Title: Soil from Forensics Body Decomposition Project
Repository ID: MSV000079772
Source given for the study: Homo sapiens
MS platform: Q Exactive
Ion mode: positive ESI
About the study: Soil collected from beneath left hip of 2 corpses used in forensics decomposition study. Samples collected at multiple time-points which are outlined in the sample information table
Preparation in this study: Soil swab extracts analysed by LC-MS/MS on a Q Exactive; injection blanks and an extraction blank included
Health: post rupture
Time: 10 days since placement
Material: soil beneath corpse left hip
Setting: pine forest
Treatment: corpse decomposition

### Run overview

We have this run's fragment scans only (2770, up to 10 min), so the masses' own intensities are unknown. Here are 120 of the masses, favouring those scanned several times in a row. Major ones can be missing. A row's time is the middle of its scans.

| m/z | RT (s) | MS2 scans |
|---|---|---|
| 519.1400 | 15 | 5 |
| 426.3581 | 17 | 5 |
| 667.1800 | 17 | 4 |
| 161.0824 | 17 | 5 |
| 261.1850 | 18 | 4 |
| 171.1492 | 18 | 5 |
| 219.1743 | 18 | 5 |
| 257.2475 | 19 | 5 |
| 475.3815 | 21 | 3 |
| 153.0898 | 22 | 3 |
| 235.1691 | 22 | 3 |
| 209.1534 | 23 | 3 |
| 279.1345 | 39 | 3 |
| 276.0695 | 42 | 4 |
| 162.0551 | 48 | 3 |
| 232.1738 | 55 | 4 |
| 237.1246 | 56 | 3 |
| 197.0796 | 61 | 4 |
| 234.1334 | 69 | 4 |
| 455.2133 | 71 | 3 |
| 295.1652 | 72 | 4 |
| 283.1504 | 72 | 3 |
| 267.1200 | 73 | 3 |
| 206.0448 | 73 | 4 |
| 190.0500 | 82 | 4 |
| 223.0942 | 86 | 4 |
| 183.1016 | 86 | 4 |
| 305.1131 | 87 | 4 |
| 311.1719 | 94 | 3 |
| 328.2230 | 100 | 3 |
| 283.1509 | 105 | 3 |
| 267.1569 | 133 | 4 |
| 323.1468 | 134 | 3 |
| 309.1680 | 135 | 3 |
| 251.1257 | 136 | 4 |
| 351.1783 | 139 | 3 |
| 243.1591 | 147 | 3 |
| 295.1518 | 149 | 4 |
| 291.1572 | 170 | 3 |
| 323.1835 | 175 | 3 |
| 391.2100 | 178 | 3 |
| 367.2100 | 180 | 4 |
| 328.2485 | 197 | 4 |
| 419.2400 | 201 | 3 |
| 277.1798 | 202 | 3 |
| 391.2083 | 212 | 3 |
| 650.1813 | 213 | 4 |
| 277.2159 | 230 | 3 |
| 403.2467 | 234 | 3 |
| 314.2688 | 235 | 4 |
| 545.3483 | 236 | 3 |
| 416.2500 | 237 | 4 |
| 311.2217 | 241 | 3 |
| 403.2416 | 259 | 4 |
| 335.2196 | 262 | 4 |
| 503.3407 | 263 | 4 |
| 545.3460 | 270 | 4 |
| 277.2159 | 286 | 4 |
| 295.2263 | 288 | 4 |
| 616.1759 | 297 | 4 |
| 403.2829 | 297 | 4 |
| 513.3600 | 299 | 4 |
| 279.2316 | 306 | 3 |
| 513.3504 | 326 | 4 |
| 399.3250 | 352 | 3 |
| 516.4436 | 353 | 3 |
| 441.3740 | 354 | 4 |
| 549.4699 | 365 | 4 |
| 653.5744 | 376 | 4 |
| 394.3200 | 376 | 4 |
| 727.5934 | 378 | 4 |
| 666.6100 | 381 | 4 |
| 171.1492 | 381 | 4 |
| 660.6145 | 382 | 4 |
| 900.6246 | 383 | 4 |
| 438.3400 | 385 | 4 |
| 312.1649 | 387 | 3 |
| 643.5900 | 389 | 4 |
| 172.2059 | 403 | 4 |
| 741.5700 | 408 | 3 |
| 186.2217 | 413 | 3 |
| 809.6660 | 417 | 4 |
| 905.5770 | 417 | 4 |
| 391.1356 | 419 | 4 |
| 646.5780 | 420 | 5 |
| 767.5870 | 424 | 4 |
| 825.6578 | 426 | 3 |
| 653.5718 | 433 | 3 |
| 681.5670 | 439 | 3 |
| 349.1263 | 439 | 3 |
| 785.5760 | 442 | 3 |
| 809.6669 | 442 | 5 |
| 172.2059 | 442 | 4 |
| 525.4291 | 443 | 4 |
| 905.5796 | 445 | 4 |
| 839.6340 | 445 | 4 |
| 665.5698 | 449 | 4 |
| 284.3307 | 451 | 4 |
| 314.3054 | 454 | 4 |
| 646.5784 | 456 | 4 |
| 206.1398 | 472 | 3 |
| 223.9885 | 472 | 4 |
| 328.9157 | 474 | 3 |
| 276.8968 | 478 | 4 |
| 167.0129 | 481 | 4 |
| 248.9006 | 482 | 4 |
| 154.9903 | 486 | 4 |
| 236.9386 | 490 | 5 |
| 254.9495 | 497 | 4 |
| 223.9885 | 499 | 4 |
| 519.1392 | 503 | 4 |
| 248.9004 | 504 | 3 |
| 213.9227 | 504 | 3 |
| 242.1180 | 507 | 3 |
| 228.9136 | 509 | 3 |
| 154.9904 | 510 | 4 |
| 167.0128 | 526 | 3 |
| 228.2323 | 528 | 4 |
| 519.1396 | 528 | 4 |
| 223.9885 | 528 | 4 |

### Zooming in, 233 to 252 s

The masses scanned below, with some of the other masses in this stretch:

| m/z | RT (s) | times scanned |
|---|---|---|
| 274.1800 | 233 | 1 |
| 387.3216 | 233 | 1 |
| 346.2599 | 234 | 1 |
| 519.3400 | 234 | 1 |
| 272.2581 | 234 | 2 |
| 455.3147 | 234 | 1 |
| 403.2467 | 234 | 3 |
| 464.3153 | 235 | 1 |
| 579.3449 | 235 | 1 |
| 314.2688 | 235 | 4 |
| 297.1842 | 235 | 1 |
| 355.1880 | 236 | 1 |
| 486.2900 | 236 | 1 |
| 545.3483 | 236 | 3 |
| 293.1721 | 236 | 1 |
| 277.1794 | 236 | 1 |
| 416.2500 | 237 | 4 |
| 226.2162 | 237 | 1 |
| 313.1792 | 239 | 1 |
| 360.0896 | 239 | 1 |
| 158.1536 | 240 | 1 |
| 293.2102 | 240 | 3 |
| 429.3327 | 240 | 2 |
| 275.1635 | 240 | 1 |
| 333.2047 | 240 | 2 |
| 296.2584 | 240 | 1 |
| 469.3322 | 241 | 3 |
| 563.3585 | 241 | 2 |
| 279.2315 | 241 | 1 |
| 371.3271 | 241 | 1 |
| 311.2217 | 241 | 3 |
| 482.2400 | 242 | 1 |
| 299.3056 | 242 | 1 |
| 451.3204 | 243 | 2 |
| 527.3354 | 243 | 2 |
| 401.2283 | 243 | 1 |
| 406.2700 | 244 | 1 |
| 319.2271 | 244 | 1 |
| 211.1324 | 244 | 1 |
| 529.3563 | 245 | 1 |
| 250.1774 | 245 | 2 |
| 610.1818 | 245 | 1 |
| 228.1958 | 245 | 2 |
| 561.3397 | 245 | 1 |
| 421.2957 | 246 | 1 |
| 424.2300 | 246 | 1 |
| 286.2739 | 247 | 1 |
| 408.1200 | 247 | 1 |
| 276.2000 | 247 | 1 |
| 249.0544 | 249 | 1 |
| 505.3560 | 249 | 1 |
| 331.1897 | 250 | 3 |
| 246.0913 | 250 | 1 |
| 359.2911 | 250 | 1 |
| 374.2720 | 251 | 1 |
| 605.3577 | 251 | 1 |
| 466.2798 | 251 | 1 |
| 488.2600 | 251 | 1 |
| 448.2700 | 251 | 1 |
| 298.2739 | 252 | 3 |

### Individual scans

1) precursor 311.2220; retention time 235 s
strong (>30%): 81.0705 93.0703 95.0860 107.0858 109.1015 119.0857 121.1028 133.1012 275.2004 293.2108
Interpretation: Ion formula C18H31O4+; adduct and structure open. Confidence 1.00.
Peak assignments: 81.0705 C6H9+; 93.0703 C7H9+; 95.0860 C7H11+; 107.0858 C8H11+; 109.1015 C8H13+; 119.0857 C9H11+; 275.2004 C18H27O2+ (2 H2O lost); 293.2108 C18H29O3+ (H2O lost)

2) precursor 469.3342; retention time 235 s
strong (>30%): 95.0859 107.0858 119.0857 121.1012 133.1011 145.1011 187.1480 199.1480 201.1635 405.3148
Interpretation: Ion formula C30H45O4+; adduct and structure open. Confidence 1.00. Likely class: Prenol lipids.
Peak assignments: 95.0859 C7H11+; 107.0858 C8H11+; 119.0857 C9H11+; 187.1480 C14H19+; 199.1480 C15H19+; 201.1635 C15H21+; 405.3148 C29H41O+ (CH2O2 + H2O lost)

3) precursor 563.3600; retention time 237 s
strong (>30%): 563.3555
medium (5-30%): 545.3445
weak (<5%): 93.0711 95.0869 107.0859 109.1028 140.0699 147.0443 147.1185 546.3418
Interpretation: Small ions: 107.0859 C8H11+, 93.0711 C7H9+.

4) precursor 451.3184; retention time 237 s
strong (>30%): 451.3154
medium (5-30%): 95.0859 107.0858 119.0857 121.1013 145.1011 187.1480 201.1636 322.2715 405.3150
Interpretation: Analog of 3-Hydroxy-11-ursen-28,13-olide (CC1CCC23CCC4(C)C5(C)CCC6C(C)(C)C(O)CCC6(C)C5C=CC4(OC2=O)C3C1C); mass difference -4.0313, -H4. Likely C30H42O3, observed as [M+H]+. The link is tentative.
Peak assignments: 95.0859 C7H11+; 107.0858 C8H11+; 119.0857 C9H11+; 187.1480 C14H19+; 201.1636 C15H21+; 405.3150 C29H41O+ (CH2O2 lost)

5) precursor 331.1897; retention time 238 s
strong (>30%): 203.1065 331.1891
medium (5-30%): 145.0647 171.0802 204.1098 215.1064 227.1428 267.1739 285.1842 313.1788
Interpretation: [M+H]+ of C20H26O4; best candidate, uncertain: 15-Hydroxy-7-oxodehydroabietic acid, CC(C)(O)c1ccc2c(c1)C(=O)CC1C(C)(C(=O)O)CCCC21C. Confidence 0.60. Likely class: Prenol lipids.
Peak assignments: 145.0647 C10H9O+; 171.0802 C12H11O+; 203.1065 C13H15O2+; 215.1064 C14H15O2+; 227.1428 C16H19O+; 267.1739 C19H23O+ (CH2O2 + H2O lost); 285.1842 C19H25O2+ (CH2O2 lost); 313.1788 C20H25O3+ (H2O lost); 331.1891 C20H27O4+ precursor
Structure candidates for C20H26O4 [M+H]+, most likely first: 0.60 15-Hydroxy-7-oxodehydroabietic acid, CC(C)(O)c1ccc2c(c1)C(=O)CC1C(C)(C(=O)O)CCCC21C; 0.40 other

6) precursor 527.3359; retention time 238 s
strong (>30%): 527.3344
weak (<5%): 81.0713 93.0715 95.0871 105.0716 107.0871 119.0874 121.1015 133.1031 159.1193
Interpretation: Unknown.

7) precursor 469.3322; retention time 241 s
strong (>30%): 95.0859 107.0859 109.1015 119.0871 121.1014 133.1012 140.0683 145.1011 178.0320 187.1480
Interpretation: Ion formula C30H45O4+; adduct and structure open. Confidence 1.00.
Peak assignments: 95.0859 C7H11+; 107.0859 C8H11+; 109.1015 C8H13+; 187.1480 C14H19+

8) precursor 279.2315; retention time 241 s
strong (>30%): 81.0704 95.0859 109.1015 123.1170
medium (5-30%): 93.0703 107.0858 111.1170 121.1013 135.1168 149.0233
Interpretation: Ion formula C18H31O2+; adduct and structure open. Confidence 1.00. Likely class: Fatty Acyls. May be an in-source fragment.
Peak assignments: 81.0704 C6H9+; 93.0703 C7H9+; 95.0859 C7H11+; 107.0858 C8H11+; 109.1015 C8H13+; 111.1170 C8H15+; 123.1170 C9H15+

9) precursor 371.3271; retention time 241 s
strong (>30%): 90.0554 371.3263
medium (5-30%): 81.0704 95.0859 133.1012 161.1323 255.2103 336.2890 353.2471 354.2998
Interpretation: Ion formula C21H43N2O3+; adduct and structure open. Confidence 1.00. Likely class: Carboxylic acids and derivatives.
Peak assignments: 81.0704 C6H9+; 90.0554 C3H8NO2+; 95.0859 C7H11+; 161.1323 C12H17+; 336.2890 C21H38NO2+ (H2O + NH3 lost); 354.2998 C21H40NO3+ (NH3 lost); 371.3263 C21H43N2O3+ precursor

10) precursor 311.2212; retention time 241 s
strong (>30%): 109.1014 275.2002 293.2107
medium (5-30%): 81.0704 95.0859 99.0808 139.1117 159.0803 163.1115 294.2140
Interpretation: Ion formula C18H31O4+; adduct and structure open. Confidence 1.00.
Peak assignments: 81.0704 C6H9+; 95.0859 C7H11+; 99.0808 C6H11O+; 109.1014 C8H13+; 139.1117 C9H15O+; 159.0803 C11H11O+; 163.1115 C11H15O+; 275.2002 C18H27O2+ (2 H2O lost); 293.2107 C18H29O3+ (H2O lost)

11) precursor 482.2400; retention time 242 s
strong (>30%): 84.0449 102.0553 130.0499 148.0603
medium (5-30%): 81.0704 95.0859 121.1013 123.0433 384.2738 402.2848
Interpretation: Losses from the precursor: SO3 to 402.2848. Small ions: 130.0499 C5H8NO3+, 102.0553 C4H8NO2+, 95.0859 C7H11+, 84.0449 C4H6NO+, 81.0704 C6H9+. Candidate ion formulas, none certain: C21H40NO9S+, score 0.12.

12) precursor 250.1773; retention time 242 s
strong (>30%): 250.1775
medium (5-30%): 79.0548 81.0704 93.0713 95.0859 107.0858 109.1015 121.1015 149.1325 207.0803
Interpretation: [M+Na]+ of C13H25NO2; a weak lead is 13-aminotridec-8-enoic acid, NCCCCC=CCCCCCCC(=O)O or something close to it. Confidence 0.62. Likely class: Fatty Acyls. This ion alone may not settle the call.
Peak assignments: 79.0548 C6H7+; 81.0704 C6H9+; 95.0859 C7H11+; 107.0858 C8H11+; 109.1015 C8H13+; 149.1325 C11H17+; 250.1775 C13H25NNaO2+ precursor

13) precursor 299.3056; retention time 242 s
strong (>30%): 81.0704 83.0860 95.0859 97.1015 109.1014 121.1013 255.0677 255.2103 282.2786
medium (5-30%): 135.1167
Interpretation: Losses from the precursor: NH3 to 282.2786. Small ions: 97.1015 C7H13+, 95.0859 C7H11+, 83.0860 C6H11+, 81.0704 C6H9+.

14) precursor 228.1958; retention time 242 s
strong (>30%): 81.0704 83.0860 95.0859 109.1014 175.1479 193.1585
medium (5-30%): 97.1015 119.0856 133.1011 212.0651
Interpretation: Appears at about the same time as scan 12, and together they fit one molecule, C13H25NO2, as [M+Na]+ there and [M+H]+ here. That would make the ion C13H26NO2+.
Peak assignments: 81.0704 C6H9+; 83.0860 C6H11+; 95.0859 C7H11+; 97.1015 C7H13+; 109.1014 C8H13+; 119.0856 C9H11+; 175.1479 C13H19+ (2 H2O + NH3 lost); 193.1585 C13H21O+ (H2O + NH3 lost)

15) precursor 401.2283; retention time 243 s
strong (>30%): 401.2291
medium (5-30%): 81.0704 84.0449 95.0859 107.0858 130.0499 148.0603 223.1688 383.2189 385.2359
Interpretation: Losses from the precursor: H2O to 383.2189. Small ions: 130.0499 C5H8NO3+, 107.0858 C8H11+, 95.0859 C7H11+, 84.0449 C4H6NO+, 81.0704 C6H9+.

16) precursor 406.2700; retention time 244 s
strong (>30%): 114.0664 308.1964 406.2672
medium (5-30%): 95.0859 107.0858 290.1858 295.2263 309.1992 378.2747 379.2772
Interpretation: Losses from the precursor: CO to 378.2747. Candidate ion formulas, none certain: C22H36N3O4+, score 0.82. The first would be C22H35N3O4 as [M+H]+. Assuming C22H36N3O4+: assigned ions: 378.2747 C21H36N3O3+, 308.1964 C16H26N3O3+, 295.2263 C18H31O3+, 290.1858 C16H24N3O2+, 114.0664 C4H8N3O+, 107.0858 C8H11+, 95.0859 C7H11+.

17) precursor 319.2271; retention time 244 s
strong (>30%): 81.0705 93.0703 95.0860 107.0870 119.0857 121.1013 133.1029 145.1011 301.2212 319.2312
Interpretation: Ion formula C20H31O3+; adduct and structure open. Confidence 1.00.
Peak assignments: 81.0705 C6H9+; 93.0703 C7H9+; 95.0860 C7H11+; 119.0857 C9H11+; 319.2312 C20H31O3+ precursor
Structure candidates, most likely first: 0.18 C=C1CCC2C(C)(C(=O)O)CCCC2(C)C1CCC(=CCO)CO as [M+H-H2O]+; 0.03 Steviol, C=C1CC23CCC4C(C)(C(=O)O)CCCC4(C)C2CCC1(O)C3 as [M+H]+; 0.79 other

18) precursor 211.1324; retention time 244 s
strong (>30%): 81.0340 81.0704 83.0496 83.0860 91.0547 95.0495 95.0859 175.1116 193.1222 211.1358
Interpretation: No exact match. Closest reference: Brassylic acid, O=C(O)CCCCCCCCCCCC(=O)O ([M+H-H2O]+ 227.1642), shifted by -16.0313 (-CH4). Ion formula C12H19O3+. The formula is firmer than the structure.
Peak assignments: 81.0340 C5H5O+; 81.0704 C6H9+; 83.0496 C5H7O+; 83.0860 C6H11+; 91.0547 C7H7+; 95.0495 C6H7O+; 95.0859 C7H11+; 175.1116 C12H15O+ (2 H2O lost); 193.1222 C12H17O2+ (H2O lost); 211.1358 C12H19O3+ precursor

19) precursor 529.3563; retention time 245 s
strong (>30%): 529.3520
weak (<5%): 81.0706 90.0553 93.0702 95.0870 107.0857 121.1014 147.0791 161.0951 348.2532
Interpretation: Small ions: 107.0857 C8H11+, 93.0702 C7H9+, 90.0553 C3H8NO2+, 81.0706 C6H9+.

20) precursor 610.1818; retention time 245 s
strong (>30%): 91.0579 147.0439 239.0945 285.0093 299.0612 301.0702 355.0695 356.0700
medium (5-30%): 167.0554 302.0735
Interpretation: Reads as siloxane background ion. This scan alone may not settle the call. Confidence 0.93.

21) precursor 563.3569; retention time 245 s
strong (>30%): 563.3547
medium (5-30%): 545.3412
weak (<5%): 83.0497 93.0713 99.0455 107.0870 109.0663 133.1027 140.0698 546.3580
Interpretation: Small ions: 83.0497 C5H7O+.

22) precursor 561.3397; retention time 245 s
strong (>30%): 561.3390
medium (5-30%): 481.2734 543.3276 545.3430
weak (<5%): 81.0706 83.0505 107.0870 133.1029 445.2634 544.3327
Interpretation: Small ions: 81.0706 C6H9+.

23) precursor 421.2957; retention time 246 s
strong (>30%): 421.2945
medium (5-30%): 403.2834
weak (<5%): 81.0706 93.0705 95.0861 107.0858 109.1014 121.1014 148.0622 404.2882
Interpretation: Small ions: 109.1014 C8H13+, 107.0858 C8H11+, 95.0861 C7H11+, 93.0705 C7H9+, 81.0706 C6H9+.

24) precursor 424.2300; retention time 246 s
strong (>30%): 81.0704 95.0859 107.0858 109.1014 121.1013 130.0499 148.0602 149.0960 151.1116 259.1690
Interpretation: Ion formula probably C22H34NO7+. Confidence 0.58.
Peak assignments: 81.0704 C6H9+; 95.0859 C7H11+; 107.0858 C8H11+; 109.1014 C8H13+; 130.0499 C5H8NO3+; 148.0602 C5H10NO4+; 149.0960 C10H13O+; 151.1116 C10H15O+; 259.1690 C17H23O2+

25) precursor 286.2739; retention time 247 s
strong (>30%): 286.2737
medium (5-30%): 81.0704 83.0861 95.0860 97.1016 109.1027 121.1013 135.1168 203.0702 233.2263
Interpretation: Ion formula probably C17H36NO2+. Confidence 0.77.
Peak assignments: 81.0704 C6H9+; 83.0861 C6H11+; 95.0860 C7H11+; 97.1016 C7H13+; 233.2263 C17H29+ (2 H2O + NH3 lost); 286.2737 C17H36NO2+ precursor

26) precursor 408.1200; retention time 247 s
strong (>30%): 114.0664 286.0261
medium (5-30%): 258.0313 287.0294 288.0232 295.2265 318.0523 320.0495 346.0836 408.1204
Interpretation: Ion formula probably C20H23ClNO6+. Confidence 0.58. Likely class: Benzene and substituted derivatives.
Peak assignments: 258.0313 C14H9ClNO2+; 286.0261 C12H11ClO6+•; 318.0523 C16H13ClNO4+ (C4H10O2 lost); 320.0495 C19H11ClNO2+; 346.0836 C18H17ClNO4+ (C2H6O2 lost); 408.1204 C20H23ClNO6+ precursor
Structure candidates for C20H22ClNO6 [M+H]+, most likely first: 0.43 CCOC(=O)c1c(COCCO)nc(C)c(C(=O)OC)c1-c1ccccc1Cl; 0.57 other

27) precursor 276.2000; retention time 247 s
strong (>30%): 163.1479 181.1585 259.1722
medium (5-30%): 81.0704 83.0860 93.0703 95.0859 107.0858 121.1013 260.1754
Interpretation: Small ions: 83.0860 C6H11+. Candidate ion formulas, none certain: C14H30NO2S+, score 0.40.

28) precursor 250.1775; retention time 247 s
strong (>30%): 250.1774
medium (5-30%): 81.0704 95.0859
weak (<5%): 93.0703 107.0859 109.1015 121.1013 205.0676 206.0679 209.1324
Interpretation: [M+Na]+ of C13H25NO2; a weak lead is 13-aminotridec-8-enoic acid, NCCCCC=CCCCCCCC(=O)O or something close to it. Confidence 0.62. Likely class: Fatty Acyls. This ion alone may not settle the call.
Peak assignments: 81.0704 C6H9+; 93.0703 C7H9+; 95.0859 C7H11+; 107.0859 C8H11+; 109.1015 C8H13+; 250.1774 C13H25NNaO2+ precursor

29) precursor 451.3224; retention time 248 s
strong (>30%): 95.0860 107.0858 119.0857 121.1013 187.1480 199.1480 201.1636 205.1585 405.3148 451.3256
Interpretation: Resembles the [M+H]+ spectrum of Betulonic acid (C=C(C)C1CCC2(C(=O)O)CCC3(C)C(CCC4C5(C)CCC(=O)C(C)(C)C5CCC43C)C12, m/z 455.3520); the precursor differs by -H4. That gives C30H42O3 ([M+H]+). Most simply four fewer hydrogens (two more double bonds or rings), position undetermined. Treat the relationship as a lead only.
Peak assignments: 95.0860 C7H11+; 107.0858 C8H11+; 119.0857 C9H11+; 187.1480 C14H19+; 199.1480 C15H19+; 201.1636 C15H21+; 405.3148 C29H41O+ (CH2O2 lost); 451.3256 C30H43O3+ precursor

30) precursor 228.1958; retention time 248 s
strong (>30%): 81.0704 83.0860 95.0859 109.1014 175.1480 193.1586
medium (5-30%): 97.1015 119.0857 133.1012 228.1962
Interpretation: Comes out with scan 12, and the two masses fit one molecule, C13H25NO2, as [M+Na]+ there and [M+H]+ here. So this ion is probably C13H26NO2+.
Peak assignments: 81.0704 C6H9+; 83.0860 C6H11+; 95.0859 C7H11+; 97.1015 C7H13+; 109.1014 C8H13+; 119.0857 C9H11+; 175.1480 C13H19+ (2 H2O + NH3 lost); 193.1586 C13H21O+ (H2O + NH3 lost); 228.1962 C13H26NO2+ precursor

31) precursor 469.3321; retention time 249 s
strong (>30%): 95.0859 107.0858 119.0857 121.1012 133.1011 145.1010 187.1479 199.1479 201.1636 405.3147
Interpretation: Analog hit: a known compound | C=C(C)C1CCC2(C(=O)O)CCC3(C)C(CCC4C5(C)CCC(=O)C(C)(C)C5C(O)CC43C)C12 | [M+H]+ | delta -2.0157 | -H2. So [M+H]+ of C30H44O4. Reads as two fewer hydrogens (one more ring or double bond). The formula is firmer than the structure.
Peak assignments: 95.0859 C7H11+; 107.0858 C8H11+; 119.0857 C9H11+; 187.1479 C14H19+; 199.1479 C15H19+; 201.1636 C15H21+; 405.3147 C29H41O+ (CH2O2 + H2O lost)

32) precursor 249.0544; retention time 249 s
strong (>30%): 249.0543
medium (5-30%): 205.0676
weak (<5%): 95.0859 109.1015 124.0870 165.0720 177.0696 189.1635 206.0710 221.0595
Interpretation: Losses from the precursor: CO to 221.0595. Small ions: 109.1015 C8H13+, 95.0859 C7H11+.

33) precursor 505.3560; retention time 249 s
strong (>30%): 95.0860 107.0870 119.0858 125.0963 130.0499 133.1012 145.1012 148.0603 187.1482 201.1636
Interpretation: Ion C30H49O6+, likely [M+H]+ of C30H48O6; structure open. Confidence 0.95. Likely class: Prenol lipids.
Peak assignments: 95.0860 C7H11+; 119.0858 C9H11+; 125.0963 C8H13O+; 187.1482 C14H19+; 201.1636 C15H21+
Structure candidates for C30H48O6 [M+H]+, most likely first: 0.06 Myrianthic acid, CC1CCC2(C(=O)O)CCC3(C)C(=CCC4C5(C)CC(O)C(O)C(C)(CO)C5CCC43C)C2C1(C)O; 0.05 CC1(C)CCC23C(=O)OC4(CCC5C6(C)CC(O)C(O)C(C)(CO)C6CCC5(C)C4(C)CC2O)C3C1; 0.89 other

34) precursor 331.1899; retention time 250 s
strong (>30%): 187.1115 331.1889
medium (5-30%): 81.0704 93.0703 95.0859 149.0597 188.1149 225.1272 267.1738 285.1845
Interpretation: Ion C20H27O4+, likely [M+H]+ of C20H26O4; structure open. Confidence 0.73.
Peak assignments: 81.0704 C6H9+; 93.0703 C7H9+; 95.0859 C7H11+; 149.0597 C9H9O2+; 187.1115 C13H15O+; 225.1272 C16H17O+; 267.1738 C19H23O+ (CH2O2 + H2O lost); 285.1845 C19H25O2+ (CH2O2 lost); 331.1889 C20H27O4+ precursor

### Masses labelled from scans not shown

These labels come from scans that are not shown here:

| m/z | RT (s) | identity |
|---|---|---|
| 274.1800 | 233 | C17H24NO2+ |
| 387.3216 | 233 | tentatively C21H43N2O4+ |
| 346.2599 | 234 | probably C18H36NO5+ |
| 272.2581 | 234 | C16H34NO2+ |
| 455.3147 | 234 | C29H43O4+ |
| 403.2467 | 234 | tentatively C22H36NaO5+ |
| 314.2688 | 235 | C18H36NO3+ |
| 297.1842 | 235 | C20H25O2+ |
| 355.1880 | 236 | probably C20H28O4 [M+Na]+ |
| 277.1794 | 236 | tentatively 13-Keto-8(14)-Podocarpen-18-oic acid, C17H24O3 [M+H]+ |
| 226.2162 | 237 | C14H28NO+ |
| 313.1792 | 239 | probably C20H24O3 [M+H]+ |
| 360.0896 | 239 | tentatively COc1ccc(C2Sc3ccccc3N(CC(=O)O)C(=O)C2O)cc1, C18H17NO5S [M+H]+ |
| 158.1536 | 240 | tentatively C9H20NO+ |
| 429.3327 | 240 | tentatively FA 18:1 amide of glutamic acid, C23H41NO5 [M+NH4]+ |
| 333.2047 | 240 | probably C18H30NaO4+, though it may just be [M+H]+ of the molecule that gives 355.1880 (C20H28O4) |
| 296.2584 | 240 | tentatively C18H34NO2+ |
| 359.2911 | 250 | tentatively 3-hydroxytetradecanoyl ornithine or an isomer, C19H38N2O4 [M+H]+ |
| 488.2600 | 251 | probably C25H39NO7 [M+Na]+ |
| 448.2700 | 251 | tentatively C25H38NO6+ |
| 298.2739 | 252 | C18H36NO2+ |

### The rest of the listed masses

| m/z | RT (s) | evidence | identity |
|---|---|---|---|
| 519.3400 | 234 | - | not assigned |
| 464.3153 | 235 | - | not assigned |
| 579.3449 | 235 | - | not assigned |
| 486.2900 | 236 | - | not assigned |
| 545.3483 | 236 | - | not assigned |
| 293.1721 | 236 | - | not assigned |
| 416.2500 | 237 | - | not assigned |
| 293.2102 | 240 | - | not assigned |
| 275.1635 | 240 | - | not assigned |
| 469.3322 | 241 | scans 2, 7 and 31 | probably C30H44O4 [M+H]+ |
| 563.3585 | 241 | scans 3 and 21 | not assigned |
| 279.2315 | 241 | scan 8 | C18H31O2+ |
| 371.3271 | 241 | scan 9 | C21H43N2O3+ |
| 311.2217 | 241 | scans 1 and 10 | C18H31O4+ |
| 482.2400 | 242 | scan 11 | not assigned |
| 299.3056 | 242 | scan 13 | not assigned |
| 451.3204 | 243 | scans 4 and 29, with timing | probably [M+H-H2O]+ of the molecule that gives 469.3322 (C30H44O4) |
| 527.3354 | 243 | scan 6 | not assigned |
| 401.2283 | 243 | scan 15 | not assigned |
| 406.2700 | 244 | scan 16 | not assigned |
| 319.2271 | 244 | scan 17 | C20H31O3+ |
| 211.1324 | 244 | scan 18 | C12H19O3+ |
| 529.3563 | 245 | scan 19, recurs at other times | not assigned (perhaps background, or a peak's tail) |
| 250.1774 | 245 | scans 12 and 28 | tentatively 13-aminotridec-8-enoic acid or an isomer, C13H25NO2 [M+Na]+ |
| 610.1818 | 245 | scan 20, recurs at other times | probably a siloxane background ion (perhaps background, or a peak's tail) |
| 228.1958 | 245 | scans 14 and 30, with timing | probably [M+H]+ of the molecule that gives 250.1774 (tentatively 13-aminotridec-8-enoic acid or an isomer) |
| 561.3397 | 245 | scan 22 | not assigned |
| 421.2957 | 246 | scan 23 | not assigned |
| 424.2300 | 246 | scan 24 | tentatively C22H34NO7+ |
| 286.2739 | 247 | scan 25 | tentatively C17H36NO2+ |
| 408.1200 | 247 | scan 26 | tentatively C20H23ClNO6+ |
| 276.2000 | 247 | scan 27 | not assigned |
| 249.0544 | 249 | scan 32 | not assigned |
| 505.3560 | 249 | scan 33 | probably C30H48O6 [M+H]+ |
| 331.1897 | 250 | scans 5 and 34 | tentatively 15-Hydroxy-7-oxodehydroabietic acid, C20H26O4 [M+H]+ |
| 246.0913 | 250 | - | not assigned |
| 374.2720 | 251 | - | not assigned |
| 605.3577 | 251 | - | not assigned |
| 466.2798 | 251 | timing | probably [M+H]+ of the molecule that gives 488.2600 (C25H39NO7) |

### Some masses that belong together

- At 241 s, 2 masses probably come from one molecule, C30H44O4: 469.3322 [M+H]+ and 451.3204 [M+H-H2O]+.
- At 245 s, 2 masses probably come from one molecule, tentatively 13-aminotridec-8-enoic acid or an isomer (C13H25NO2): 250.1774 [M+Na]+ and 228.1958 [M+H]+.
- At 251 s, 2 masses probably come from one molecule, C25H39NO7: 488.2600 [M+Na]+ and 466.2798 [M+H]+.